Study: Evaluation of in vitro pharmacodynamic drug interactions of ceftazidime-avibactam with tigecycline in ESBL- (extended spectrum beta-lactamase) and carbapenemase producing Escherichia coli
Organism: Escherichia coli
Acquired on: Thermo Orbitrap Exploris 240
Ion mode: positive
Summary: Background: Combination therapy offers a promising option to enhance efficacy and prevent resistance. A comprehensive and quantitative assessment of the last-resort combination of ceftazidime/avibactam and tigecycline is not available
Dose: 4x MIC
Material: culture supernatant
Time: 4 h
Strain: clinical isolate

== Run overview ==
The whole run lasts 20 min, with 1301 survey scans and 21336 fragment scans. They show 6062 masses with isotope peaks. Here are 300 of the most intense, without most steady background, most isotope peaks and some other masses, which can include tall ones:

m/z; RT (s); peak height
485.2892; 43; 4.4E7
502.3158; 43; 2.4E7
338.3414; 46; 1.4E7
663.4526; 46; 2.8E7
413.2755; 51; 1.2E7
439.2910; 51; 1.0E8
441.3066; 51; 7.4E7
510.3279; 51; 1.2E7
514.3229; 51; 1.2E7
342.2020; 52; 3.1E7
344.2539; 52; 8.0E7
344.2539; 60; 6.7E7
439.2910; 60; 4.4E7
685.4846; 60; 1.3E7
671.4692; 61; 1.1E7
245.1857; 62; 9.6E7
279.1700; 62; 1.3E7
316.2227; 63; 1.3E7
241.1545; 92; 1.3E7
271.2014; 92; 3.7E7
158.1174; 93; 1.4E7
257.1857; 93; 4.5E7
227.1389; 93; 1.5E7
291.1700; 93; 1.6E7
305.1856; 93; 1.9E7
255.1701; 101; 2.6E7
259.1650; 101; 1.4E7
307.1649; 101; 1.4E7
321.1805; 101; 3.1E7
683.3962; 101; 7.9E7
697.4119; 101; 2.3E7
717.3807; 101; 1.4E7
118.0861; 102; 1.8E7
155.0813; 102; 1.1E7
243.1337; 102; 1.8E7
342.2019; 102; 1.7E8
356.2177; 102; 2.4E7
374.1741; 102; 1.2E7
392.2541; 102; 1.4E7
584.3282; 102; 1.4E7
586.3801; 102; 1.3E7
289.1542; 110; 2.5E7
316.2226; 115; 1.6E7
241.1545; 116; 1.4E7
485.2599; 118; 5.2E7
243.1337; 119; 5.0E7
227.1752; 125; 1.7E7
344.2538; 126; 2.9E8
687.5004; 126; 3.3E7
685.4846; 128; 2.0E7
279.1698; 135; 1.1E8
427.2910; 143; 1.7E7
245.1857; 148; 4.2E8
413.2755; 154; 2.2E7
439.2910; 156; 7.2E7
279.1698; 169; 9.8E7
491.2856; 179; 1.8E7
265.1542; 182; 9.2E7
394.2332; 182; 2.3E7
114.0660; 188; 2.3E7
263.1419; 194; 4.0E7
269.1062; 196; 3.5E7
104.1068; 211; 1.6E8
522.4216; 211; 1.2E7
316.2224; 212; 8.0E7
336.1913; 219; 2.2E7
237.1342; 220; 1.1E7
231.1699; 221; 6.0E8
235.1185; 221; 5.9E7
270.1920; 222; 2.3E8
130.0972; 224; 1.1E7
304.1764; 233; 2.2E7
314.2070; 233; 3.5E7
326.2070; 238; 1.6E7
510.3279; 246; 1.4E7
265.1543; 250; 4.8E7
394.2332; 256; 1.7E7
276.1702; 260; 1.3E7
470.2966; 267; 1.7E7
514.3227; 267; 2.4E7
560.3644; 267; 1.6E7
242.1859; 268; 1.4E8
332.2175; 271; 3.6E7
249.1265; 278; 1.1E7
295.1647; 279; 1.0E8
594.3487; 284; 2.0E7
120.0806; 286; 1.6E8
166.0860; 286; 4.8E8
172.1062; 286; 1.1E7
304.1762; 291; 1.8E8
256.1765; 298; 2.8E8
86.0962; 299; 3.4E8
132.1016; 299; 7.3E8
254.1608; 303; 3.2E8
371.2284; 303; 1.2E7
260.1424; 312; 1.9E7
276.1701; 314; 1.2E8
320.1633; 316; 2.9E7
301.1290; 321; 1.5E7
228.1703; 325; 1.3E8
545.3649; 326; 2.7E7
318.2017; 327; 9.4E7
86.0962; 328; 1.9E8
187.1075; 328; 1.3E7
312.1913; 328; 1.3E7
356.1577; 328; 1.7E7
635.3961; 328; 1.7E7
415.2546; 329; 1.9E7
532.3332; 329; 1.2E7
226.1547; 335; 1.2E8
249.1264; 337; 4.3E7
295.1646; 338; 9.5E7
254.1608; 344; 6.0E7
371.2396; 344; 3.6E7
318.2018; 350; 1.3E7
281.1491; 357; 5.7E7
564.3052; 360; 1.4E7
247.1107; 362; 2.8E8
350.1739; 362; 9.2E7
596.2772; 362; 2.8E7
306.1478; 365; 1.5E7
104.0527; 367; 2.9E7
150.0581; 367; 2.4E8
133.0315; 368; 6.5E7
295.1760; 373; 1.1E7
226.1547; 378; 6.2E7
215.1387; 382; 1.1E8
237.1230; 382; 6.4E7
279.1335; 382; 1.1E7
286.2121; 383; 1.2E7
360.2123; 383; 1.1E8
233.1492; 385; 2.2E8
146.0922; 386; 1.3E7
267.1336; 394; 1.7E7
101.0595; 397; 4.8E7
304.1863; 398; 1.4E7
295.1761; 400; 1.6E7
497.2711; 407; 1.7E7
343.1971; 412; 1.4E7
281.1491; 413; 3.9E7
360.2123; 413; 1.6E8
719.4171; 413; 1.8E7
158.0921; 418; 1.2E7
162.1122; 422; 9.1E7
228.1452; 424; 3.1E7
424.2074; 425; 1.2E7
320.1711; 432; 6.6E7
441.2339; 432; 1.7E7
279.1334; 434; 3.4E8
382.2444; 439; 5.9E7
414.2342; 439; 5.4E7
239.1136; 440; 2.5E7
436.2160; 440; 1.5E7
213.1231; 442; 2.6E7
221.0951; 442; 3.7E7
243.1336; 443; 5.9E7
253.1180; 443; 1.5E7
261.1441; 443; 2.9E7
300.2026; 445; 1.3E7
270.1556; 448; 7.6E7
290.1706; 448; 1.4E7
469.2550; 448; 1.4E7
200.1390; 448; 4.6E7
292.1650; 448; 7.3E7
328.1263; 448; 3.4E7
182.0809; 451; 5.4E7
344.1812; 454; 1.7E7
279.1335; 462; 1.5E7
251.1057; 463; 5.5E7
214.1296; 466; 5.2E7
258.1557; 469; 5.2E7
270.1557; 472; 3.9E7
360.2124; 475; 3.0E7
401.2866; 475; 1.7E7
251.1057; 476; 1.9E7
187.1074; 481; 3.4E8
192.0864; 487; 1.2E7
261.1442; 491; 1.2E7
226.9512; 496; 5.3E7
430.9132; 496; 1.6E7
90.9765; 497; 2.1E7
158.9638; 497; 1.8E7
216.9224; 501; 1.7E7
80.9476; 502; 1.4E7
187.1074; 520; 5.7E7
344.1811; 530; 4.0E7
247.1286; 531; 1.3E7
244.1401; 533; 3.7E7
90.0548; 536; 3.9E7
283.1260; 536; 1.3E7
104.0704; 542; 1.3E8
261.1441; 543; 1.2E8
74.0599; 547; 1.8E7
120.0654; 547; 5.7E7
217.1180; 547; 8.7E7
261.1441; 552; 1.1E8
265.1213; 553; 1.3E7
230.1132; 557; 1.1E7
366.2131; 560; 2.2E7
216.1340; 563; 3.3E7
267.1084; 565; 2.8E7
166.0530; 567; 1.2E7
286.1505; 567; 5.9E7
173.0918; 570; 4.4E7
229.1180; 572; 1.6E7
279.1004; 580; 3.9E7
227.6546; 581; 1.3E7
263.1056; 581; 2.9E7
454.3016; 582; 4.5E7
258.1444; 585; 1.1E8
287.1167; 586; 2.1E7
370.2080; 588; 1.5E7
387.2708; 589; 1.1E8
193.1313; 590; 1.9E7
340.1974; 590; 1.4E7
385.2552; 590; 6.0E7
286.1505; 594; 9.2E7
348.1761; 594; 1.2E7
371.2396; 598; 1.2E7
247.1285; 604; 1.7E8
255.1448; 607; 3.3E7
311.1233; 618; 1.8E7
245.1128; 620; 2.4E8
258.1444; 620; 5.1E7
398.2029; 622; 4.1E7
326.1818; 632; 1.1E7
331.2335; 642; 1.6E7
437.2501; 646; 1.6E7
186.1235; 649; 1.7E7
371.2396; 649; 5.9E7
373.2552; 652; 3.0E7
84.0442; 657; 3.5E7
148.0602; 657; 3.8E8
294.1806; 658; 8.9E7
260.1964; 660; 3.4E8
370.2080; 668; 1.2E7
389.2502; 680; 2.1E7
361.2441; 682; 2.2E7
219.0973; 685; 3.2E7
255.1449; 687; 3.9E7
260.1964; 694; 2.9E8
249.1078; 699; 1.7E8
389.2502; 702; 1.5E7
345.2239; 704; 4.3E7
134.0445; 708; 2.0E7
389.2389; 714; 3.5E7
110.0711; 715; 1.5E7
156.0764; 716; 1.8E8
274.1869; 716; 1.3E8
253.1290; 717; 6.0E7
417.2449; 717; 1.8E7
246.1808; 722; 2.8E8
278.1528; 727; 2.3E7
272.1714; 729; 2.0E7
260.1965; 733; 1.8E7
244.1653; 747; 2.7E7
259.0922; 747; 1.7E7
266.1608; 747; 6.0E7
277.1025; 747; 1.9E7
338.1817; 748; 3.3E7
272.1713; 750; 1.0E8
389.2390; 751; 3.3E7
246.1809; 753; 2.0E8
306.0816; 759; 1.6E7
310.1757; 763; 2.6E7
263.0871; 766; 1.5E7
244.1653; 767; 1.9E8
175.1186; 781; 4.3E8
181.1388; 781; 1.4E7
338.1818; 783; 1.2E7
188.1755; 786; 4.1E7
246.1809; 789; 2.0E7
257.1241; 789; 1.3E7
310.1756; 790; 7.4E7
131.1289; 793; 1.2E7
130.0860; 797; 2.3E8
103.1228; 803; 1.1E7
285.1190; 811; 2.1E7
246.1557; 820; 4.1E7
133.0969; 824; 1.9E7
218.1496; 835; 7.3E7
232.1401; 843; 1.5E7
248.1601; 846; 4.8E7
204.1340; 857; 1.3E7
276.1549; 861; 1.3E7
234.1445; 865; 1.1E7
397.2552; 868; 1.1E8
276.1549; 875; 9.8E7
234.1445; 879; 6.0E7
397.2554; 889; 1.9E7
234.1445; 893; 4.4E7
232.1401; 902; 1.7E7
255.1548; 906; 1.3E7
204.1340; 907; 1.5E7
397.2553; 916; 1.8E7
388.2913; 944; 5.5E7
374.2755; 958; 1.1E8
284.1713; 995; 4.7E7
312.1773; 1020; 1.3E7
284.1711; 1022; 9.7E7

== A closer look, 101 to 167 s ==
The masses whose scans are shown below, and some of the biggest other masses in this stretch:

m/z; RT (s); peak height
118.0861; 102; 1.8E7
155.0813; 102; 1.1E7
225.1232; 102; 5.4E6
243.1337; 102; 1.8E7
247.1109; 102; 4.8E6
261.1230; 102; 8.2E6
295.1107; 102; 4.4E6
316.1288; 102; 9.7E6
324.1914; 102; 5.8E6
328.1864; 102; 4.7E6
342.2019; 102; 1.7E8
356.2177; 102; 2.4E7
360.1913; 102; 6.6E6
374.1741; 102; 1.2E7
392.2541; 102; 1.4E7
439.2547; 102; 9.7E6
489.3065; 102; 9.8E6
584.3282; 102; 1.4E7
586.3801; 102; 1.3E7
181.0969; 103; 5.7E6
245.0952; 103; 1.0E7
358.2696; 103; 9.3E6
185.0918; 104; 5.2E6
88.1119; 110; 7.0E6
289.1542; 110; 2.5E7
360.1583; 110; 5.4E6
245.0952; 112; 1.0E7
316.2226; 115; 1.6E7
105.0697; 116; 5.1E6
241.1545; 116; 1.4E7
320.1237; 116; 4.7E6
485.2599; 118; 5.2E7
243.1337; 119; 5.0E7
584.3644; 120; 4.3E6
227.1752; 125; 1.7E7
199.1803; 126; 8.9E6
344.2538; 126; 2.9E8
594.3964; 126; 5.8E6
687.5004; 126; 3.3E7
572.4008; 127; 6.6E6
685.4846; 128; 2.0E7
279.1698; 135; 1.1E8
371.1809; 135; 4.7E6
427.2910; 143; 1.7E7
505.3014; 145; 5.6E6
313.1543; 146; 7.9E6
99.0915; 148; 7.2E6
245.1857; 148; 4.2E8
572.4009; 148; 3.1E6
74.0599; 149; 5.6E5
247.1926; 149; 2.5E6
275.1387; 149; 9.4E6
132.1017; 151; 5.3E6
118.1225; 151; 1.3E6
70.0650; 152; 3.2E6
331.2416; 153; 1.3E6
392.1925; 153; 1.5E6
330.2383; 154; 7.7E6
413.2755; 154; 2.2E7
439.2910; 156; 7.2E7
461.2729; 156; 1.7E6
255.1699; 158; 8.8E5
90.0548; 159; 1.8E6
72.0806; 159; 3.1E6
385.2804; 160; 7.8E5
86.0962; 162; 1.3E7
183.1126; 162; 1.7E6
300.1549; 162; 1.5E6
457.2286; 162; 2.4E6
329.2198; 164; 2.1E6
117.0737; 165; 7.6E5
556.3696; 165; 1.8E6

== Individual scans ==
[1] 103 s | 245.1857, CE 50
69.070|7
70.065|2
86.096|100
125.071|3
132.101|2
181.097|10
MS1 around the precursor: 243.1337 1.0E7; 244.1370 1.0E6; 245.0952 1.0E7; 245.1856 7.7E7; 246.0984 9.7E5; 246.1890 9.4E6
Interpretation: Tentatively H-Leu-Ile-OH, CCC(C)C(NC(=O)C(N)CC(C)C)C(=O)O or a related isomer (C12H24N2O3, [M+H]+). (p = 0.57). Class: Carboxylic acids and derivatives.
Peaks:
- 86.096 C5H12N+ loss of C7H13NO3
- 69.070 C5H9+ loss of C7H16N2O3

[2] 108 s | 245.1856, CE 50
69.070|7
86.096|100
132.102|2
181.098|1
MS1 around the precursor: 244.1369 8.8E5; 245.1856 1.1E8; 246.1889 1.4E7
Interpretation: Likely formula C12H24N2O3 ([M+H]+, ion C12H25N2O3+). (p = 1.00). Class: Carboxylic acids and derivatives.
Possible structures for C12H24N2O3 [M+H]+ (probability):
- Isoleucylisoleucine, CCC(C)C(N)C(=O)NC(C(=O)O)C(C)CC (6%)
- Leucylleucine, CC(C)CC(N)C(=O)NC(CC(C)C)C(=O)O (5%)
- H-Leu-Ile-OH, CCC(C)C(NC(=O)C(N)CC(C)C)C(=O)O (5%)
- H-Ile-Leu-OH, CCC(C)C(N)C(=O)NC(CC(C)C)C(=O)O (4%)
- something else (80%)
Peaks:
- 86.096 C5H12N+ loss of C7H13NO3
- 69.070 C5H9+ loss of C7H16N2O3

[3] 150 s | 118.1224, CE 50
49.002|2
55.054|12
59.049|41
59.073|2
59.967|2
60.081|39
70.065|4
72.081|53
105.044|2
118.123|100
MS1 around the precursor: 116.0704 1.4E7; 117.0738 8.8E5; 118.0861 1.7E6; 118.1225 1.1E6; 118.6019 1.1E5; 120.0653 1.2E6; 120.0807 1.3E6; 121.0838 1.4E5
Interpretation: Likely formula C6H16NO ([M]+, ion C6H16NO+). (p = 0.84) Class: Organonitrogen compounds. The spectrum may be mixed.
Possible structures for C6H16NO [M]+ (probability):
- 2-methylcholine, CC(O)C[N+](C)(C)C (44%)
- 3-hydroxypropyl(trimethyl)azanium, C[N+](C)(C)CCCO (26%)
- something else (30%)
Peaks:
- 118.123 precursor
- 72.081 C4H10N+ loss of C2H6O
- 70.065 C4H8N+
- 60.081 C3H10N+ loss of C3H6O
- 59.049 C3H7O+ loss of C3H9N
- 55.054 C4H7+

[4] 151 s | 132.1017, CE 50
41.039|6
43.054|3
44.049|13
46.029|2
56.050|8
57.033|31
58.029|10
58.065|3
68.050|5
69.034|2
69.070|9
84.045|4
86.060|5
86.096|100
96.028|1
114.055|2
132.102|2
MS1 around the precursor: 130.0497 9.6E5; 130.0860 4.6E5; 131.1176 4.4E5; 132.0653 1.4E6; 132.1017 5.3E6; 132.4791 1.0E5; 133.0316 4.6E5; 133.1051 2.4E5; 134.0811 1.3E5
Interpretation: Likely Leucine, CC(C)CC(N)C(=O)O or a close isomer (C6H13NO2, [M+H]+). (p = 0.84). Class: Carboxylic acids and derivatives.
Peaks:
- 132.102 precursor
- 86.096 C5H12N+ loss of CH2O2
- 86.060 C4H8NO+ loss of C2H6O
- 69.070 C5H9+ loss of CH5NO2
- 68.050 C4H6N+
- 58.029 C2H4NO+ loss of C4H10O
- 57.033 C3H5O+ loss of C3H9NO
- 56.050 C3H6N+ loss of C3H8O2
- 44.049 C2H6N+ loss of C4H8O2
- 41.039 C3H5+ loss of C3H9NO2

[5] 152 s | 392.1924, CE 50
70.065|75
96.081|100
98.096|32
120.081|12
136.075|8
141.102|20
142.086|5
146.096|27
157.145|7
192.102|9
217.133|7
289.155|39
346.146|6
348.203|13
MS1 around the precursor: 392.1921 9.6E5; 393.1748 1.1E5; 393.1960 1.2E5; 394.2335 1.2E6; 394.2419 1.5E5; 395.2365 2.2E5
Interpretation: Best ion formula, uncertain: C18H26N5O5+. (p = 0.53).
Peaks:
- 348.203 C17H26N5O3+ loss of CO2
- 289.155 C16H21N2O3+ loss of C2H5N3O2
- 217.133 C13H17N2O+ loss of C5H9N3O4
- 192.102 C11H14NO2+
- 157.145 C7H17N4+
- 146.096 C10H12N+
- 142.086 C7H12NO2+
- 141.102 C7H13N2O+
- 136.075 C8H10NO+
- 120.081 C8H10N+
- 98.096 C6H12N+
- 96.081 C6H10N+
- 70.065 C4H8N+

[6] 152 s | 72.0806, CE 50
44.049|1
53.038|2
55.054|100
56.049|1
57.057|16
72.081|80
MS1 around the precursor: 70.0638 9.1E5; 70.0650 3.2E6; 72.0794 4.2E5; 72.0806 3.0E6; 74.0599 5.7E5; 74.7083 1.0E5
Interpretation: The ion is C4H10N+. Possibly formed in the source. (p = 1.00).
Peaks:
- 72.081 precursor
- 55.054 C4H7+ loss of NH3

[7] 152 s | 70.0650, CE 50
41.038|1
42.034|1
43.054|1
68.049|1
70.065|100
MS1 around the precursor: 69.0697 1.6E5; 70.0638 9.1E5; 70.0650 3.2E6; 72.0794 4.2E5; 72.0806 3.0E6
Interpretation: Likely formula C4H7N ([M+H]+, ion C4H8N+). (p = 0.88).
Possible structures for C4H7N [M+H]+ (probability):
- 1-Pyrroline, C1=NCCC1 (20%)
- something else (80%)
Peaks:
- 70.065 precursor
- 43.054 C3H7+ loss of HCN
- 42.034 C2H4N+ loss of C2H4
- 41.038 C3H5+ loss of CH3N

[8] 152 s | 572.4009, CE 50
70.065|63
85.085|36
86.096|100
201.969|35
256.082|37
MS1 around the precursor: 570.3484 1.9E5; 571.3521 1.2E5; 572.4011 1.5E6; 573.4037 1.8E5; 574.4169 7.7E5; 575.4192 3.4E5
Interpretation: Best ion formula, uncertain: C28H54N5O7+. A better scan would help confirm this. (p = 0.80).
Peaks:
- 256.082 C12H10N5O2+
- 86.096 C5H12N+
- 70.065 C4H8N+

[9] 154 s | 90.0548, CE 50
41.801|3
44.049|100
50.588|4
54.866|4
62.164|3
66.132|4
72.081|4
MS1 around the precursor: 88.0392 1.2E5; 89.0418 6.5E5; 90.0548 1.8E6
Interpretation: [M+H]+ of C3H7NO2; best candidate, uncertain: Alanine, CC(N)C(=O)O. (p = 0.51). Class: Carboxylic acids and derivatives.
Possible structures for C3H7NO2 [M+H]+ (probability):
- Alanine, CC(N)C(=O)O (51%)
- Sarcosine, CNCC(=O)O (13%)
- something else (36%)
Peaks:
- 44.049 C2H6N+ loss of CH2O2

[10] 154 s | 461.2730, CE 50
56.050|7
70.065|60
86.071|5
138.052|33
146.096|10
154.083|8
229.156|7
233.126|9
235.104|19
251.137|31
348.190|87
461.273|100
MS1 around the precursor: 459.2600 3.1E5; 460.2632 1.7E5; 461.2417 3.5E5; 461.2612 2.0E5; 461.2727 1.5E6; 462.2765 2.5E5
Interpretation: Likely formula C22H38N4O5 ([M+Na]+, ion C22H38N4NaO5+). (p = 0.86).
Possible structures for C22H38N4O5 [M+Na]+ (probability):
- CC(C)CC(N)C(=O)N1CCCC1C(=O)N1CCCC1C(=O)NC(CC(C)C)C(=O)O (5%)
- CCC(C)C(N)C(=O)N1CCCC1C(=O)N1CCCC1C(=O)NC(C(=O)O)C(C)CC (in silico) (4%)
- CCC(C)C(N)C(=O)N1CCCC1C(=O)N1CCCC1C(=O)NC(CC(C)C)C(=O)O (in silico) (4%)
- something else (87%)
Peaks:
- 461.273 precursor
- 348.190 C16H27N3NaO4+ loss of C6H11NO
- 251.137 C11H20N2NaO3+
- 235.104 C10H16N2NaO3+
- 233.126 C11H18N2NaO2+
- 229.156 C14H22NaO+
- 154.083 C6H13NNaO2+
- 146.096 C10H12N+
- 138.052 C5H9NNaO2+
- 86.071 C3H8N3+
- 70.065 C4H8N+
- 56.050 C3H6N+

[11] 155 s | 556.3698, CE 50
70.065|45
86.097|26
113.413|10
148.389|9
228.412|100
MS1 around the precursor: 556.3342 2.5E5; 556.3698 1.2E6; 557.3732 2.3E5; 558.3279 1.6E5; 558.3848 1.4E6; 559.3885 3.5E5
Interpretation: Best ion formula, uncertain: C27H50N5O7+. Much of the strong signal is not assigned to this ion.

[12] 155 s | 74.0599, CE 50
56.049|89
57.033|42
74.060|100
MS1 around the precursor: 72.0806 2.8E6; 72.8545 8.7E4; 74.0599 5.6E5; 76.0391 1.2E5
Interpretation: Likely formula C3H7NO ([M+H]+, ion C3H8NO+). (p = 0.89).
Possible structures for C3H7NO [M+H]+ (probability):
- Aminoacetone, CC(=O)CN (39%)
- Propanamide, CCC(N)=O (9%)
- 2-aminoprop-2-en-1-ol, C=C(N)CO (3%)
- something else (49%)
Peaks:
- 74.060 precursor
- 57.033 C3H5O+ loss of NH3
- 56.049 C3H6N+ loss of H2O

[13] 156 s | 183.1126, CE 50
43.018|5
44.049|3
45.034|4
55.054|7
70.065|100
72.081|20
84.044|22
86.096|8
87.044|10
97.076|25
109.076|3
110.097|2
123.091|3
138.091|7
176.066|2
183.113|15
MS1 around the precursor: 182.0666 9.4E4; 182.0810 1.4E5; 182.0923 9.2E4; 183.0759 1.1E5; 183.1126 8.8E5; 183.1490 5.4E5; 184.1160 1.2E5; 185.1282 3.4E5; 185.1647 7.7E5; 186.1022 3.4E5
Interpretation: The ion is C9H15N2O2+. (p = 0.97).
Peaks:
- 183.113 precursor
- 138.091 C8H12NO+ loss of CH3NO
- 97.076 C5H9N2+ loss of C4H6O2
- 87.044 C4H7O2+ loss of C5H8N2
- 86.096 C5H12N+ loss of C4H3NO2
- 84.044 C4H6NO+ loss of C5H9NO
- 72.081 C4H10N+ loss of C5H5NO2
- 70.065 C4H8N+ loss of C5H7NO2
- 55.054 C4H7+ loss of C5H8N2O2
- 43.018 C2H3O+ loss of C7H12N2O

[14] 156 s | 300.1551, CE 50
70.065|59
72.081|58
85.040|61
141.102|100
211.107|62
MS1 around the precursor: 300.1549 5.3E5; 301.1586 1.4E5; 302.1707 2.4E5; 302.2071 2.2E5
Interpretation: Best ion formula, uncertain: C13H22N3O5+. (p = 0.52).
Possible structures for C13H21N3O5 [M+H]+ (probability):
- CN(CC(=O)N1CCCC1)C(=O)N1CC(O)CC1C(=O)O (15%)
- something else (85%)
Peaks:
- 211.107 C10H15N2O3+ loss of C3H7NO2
- 141.102 C7H13N2O+ loss of C6H9NO4
- 85.040 C3H5N2O+
- 72.081 C4H10N+
- 70.065 C4H8N+

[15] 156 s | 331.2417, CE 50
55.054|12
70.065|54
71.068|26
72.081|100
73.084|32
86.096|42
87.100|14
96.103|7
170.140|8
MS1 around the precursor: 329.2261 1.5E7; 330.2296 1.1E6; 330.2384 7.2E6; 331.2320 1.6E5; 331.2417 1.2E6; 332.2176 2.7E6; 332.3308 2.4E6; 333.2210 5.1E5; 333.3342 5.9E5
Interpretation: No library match. No confident formula. Small ions: 86.096 C5H12N+, 72.081 C4H10N+, 70.065 C4H8N+, 55.054 C4H7+.

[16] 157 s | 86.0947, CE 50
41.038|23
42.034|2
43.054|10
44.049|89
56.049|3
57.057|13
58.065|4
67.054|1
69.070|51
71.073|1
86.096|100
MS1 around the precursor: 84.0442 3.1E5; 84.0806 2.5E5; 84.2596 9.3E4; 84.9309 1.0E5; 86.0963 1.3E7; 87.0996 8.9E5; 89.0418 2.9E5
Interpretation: Likely formula C5H11N ([M+H]+, ion C5H12N+). (p = 0.83).
Possible structures for C5H11N [M+H]+ (probability):
- Piperidine, C1CCNCC1 (11%)
- something else (89%)
Peaks:
- 86.096 precursor
- 69.070 C5H9+ loss of NH3
- 58.065 C3H8N+ loss of C2H4
- 44.049 C2H6N+ loss of C3H6
- 43.054 C3H7+ loss of C2H5N
- 41.038 C3H5+ loss of C2H7N

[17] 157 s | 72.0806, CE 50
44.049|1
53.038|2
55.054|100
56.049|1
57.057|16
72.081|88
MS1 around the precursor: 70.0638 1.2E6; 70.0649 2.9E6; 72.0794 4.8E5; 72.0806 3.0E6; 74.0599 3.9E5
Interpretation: The ion is C4H10N+. Possibly formed in the source. (p = 1.00).
Peaks:
- 72.081 precursor
- 55.054 C4H7+ loss of NH3

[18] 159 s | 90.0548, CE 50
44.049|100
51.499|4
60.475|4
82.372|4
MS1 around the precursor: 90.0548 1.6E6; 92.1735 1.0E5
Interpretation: Likely formula C3H7NO2 ([M+H]+, ion C3H8NO2+). A better scan would help confirm this. (p = 0.78).
Possible structures for C3H7NO2 [M+H]+ (probability):
- Alanine, CC(N)C(=O)O (31%)
- something else (69%)
Peaks:
- 44.049 C2H6N+ loss of CH2O2

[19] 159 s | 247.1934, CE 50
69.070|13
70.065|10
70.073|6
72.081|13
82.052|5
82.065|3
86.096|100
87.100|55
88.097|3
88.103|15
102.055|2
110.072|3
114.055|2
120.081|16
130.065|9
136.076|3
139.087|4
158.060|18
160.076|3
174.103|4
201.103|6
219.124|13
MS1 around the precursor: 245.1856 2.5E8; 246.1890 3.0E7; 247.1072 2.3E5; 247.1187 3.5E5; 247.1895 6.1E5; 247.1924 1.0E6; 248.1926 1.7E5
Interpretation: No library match. No confident formula. Small ions: 120.081 C8H10N+, 86.096 C5H12N+, 72.081 C4H10N+, 70.065 C4H8N+, 69.070 C5H9+. The spectrum may be mixed.

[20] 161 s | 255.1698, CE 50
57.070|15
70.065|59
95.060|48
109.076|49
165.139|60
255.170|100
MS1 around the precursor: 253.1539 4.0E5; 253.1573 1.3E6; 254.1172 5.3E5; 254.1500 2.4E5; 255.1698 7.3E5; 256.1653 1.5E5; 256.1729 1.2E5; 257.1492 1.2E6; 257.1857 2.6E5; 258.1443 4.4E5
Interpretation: Best ion formula, uncertain: C13H23N2O3+. (p = 0.81). Class: Carboxylic acids and derivatives.
Possible structures for C13H22N2O3 [M+H]+ (probability):
- O=C(O)C1CCC(CNC(=O)C2CCCN2)CC1 (13%)
- O=C(NC1(C(=O)O)CCCCCC1)C1CCCN1 (3%)
- something else (84%)
Peaks:
- 255.170 precursor
- 109.076 C6H9N2+ loss of C7H14O3
- 95.060 C5H7N2+ loss of C8H16O3
- 70.065 C4H8N+ loss of C9H15NO3
- 57.070 C4H9+ loss of C9H14N2O3

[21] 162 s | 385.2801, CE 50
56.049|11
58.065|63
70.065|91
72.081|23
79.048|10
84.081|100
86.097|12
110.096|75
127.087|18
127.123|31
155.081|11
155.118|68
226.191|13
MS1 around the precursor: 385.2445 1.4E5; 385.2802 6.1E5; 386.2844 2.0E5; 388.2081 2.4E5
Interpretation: Best ion formula, uncertain: C19H37N4O4+. (p = 0.53).
Peaks:
- 226.191 C12H24N3O+ loss of C7H13NO3
- 155.118 C8H15N2O+
- 155.081 C7H11N2O2+
- 127.123 C7H15N2+
- 127.087 C6H11N2O+
- 110.096 C7H12N+
- 86.097 C5H12N+
- 84.081 C5H10N+
- 72.081 C4H10N+
- 70.065 C4H8N+
- 58.065 C3H8N+
- 56.049 C3H6N+

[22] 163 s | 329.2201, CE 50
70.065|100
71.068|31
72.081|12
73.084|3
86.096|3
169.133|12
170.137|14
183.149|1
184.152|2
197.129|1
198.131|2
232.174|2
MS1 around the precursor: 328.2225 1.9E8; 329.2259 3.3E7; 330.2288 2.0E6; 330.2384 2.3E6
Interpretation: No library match. No confident formula. Small ions: 169.133 C9H17N2O+, 72.081 C4H10N+, 70.065 C4H8N+. The spectrum may be mixed.

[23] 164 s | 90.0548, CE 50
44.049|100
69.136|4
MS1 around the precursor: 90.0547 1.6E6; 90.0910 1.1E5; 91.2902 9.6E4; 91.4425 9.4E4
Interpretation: Likely formula C3H7NO2 ([M+H]+, ion C3H8NO2+). (p = 0.92). Class: Carboxylic acids and derivatives. A better scan would help confirm this.
Possible structures for C3H7NO2 [M+H]+ (probability):
- Alanine, CC(N)C(=O)O (46%)
- Sarcosine, CNCC(=O)O (12%)
- something else (42%)
Peaks:
- 44.049 C2H6N+ loss of CH2O2

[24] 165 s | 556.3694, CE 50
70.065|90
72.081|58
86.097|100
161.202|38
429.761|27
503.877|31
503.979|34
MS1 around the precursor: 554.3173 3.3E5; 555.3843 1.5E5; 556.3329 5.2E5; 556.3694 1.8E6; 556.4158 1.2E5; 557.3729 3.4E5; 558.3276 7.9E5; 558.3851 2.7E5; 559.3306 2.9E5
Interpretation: Best ion formula, uncertain: C27H50N5O7+. A better scan would help confirm this. (p = 0.70).
Peaks:
- 86.097 C5H12N+
- 72.081 C4H10N+
- 70.065 C4H8N+

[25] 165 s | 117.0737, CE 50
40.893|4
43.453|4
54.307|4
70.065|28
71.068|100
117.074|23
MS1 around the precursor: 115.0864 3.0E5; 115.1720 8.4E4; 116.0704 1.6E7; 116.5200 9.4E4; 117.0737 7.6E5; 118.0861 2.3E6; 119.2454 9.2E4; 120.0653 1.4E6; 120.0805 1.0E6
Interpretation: The ion is C5H10NO2+. The selected precursor is its M+1 isotope peak.

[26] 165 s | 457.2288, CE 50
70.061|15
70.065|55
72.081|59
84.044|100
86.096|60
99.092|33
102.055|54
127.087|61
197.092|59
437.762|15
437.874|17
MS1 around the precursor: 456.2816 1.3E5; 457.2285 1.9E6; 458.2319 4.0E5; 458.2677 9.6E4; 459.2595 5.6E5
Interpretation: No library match. Ranked ion formulas (unconfirmed): C20H33N4O8+ 0.59. Top candidate: [M+H]+ of C20H32N4O8. Assuming C20H33N4O8+: peaks explained: 197.092 C9H13N2O3+, 127.087 C6H11N2O+, 102.055 C4H8NO2+, 99.092 C5H11N2+, 86.096 C5H12N+, 84.044 C4H6NO+, 72.081 C4H10N+, 70.065 C4H8N+.

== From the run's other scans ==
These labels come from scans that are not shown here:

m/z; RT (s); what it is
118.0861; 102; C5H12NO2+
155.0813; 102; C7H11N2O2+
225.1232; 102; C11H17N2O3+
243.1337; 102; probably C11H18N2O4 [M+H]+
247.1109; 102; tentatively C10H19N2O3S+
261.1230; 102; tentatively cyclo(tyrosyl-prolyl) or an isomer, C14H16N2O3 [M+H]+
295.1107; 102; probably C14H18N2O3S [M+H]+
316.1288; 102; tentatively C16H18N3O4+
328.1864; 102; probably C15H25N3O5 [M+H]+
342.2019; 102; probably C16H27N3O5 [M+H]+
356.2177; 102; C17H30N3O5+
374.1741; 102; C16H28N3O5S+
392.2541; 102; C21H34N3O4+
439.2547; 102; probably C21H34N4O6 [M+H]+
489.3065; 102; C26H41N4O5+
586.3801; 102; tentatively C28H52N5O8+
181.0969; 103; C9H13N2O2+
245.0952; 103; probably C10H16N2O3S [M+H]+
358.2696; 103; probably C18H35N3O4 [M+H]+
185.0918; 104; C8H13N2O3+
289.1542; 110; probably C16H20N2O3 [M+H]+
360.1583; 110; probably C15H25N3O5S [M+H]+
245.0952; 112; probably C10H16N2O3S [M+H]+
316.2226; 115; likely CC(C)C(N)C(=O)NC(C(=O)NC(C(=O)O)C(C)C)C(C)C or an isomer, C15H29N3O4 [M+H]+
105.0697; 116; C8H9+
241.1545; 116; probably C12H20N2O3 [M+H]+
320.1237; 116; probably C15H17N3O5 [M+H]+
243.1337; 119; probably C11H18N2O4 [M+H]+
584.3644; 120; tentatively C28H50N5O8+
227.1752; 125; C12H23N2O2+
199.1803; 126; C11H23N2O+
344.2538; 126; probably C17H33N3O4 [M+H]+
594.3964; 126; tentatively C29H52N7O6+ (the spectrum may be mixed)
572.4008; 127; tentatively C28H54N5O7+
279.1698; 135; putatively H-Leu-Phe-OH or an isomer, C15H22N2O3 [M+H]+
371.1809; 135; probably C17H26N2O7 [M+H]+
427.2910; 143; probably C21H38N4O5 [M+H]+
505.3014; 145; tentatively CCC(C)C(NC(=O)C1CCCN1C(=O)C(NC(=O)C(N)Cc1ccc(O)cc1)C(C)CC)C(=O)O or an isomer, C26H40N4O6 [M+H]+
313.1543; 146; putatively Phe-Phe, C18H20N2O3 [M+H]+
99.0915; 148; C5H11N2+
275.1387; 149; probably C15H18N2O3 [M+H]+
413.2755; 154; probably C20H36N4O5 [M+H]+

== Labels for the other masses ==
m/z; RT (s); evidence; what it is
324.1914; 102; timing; probably [M+H-H2O]+ of the molecule that gives 342.2019 (C16H27N3O5)
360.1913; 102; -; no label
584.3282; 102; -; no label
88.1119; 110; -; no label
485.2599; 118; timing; probably [2M+H]+ of the molecule that gives 243.1337 (C11H18N2O4)
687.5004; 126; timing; probably [2M+H]+ of the molecule that gives 344.2538 (C17H33N3O4)
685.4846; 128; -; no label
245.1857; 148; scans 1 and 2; tentatively H-Leu-Ile-OH or an isomer, C12H24N2O3 [M+H]+
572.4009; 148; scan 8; tentatively C28H54N5O7+
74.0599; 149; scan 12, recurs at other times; probably C3H7NO [M+H]+ (perhaps background, or a peak's tail)
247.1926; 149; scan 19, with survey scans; probably an isotope peak of 245.1857
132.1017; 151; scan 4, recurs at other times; likely Leucine or an isomer, C6H13NO2 [M+H]+ (perhaps background, or a peak's tail)
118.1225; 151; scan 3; probably C6H16NO [M]+ (the spectrum may be mixed)
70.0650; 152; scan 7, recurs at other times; probably C4H7N [M+H]+ (perhaps background, or a peak's tail)
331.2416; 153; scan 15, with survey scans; probably an isotope peak of 330.2383
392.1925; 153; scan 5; tentatively C18H26N5O5+
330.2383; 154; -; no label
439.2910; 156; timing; probably [M+H]+ of the molecule that gives 461.2729 (C22H38N4O5)
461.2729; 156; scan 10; probably C22H38N4O5 [M+Na]+
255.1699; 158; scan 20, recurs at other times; tentatively C13H23N2O3+ (perhaps background, or a peak's tail)
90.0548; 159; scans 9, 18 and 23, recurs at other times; tentatively Alanine, C3H7NO2 [M+H]+ (perhaps background, or a peak's tail)
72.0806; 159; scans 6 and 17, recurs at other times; C4H10N+ (perhaps background, or a peak's tail)
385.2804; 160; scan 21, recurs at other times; tentatively C19H37N4O4+ (perhaps background, or a peak's tail)
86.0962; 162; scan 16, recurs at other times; probably C5H11N [M+H]+ (perhaps background, or a peak's tail)
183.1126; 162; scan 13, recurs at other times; C9H15N2O2+ (perhaps background, or a peak's tail)
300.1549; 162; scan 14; tentatively C13H22N3O5+
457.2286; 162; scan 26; no label
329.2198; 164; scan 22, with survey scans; probably an isotope peak of 328.2225
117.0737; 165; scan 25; perhaps an isotope peak of C5H10NO2+
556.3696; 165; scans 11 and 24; tentatively C27H50N5O7+ (the spectrum may be mixed)

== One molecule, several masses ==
- At 102 s, 2 masses probably come from one molecule, C16H27N3O5: 342.2019 [M+H]+ and 324.1914 [M+H-H2O]+.
- At 119 s, 2 masses probably come from one molecule, C11H18N2O4: 243.1337 [M+H]+ and 485.2599 [2M+H]+.
- At 126 s, 2 masses probably come from one molecule, C17H33N3O4: 344.2538 [M+H]+ and 687.5004 [2M+H]+.
- At 156 s, 2 masses probably come from one molecule, C22H38N4O5: 461.2729 [M+Na]+ and 439.2910 [M+H]+.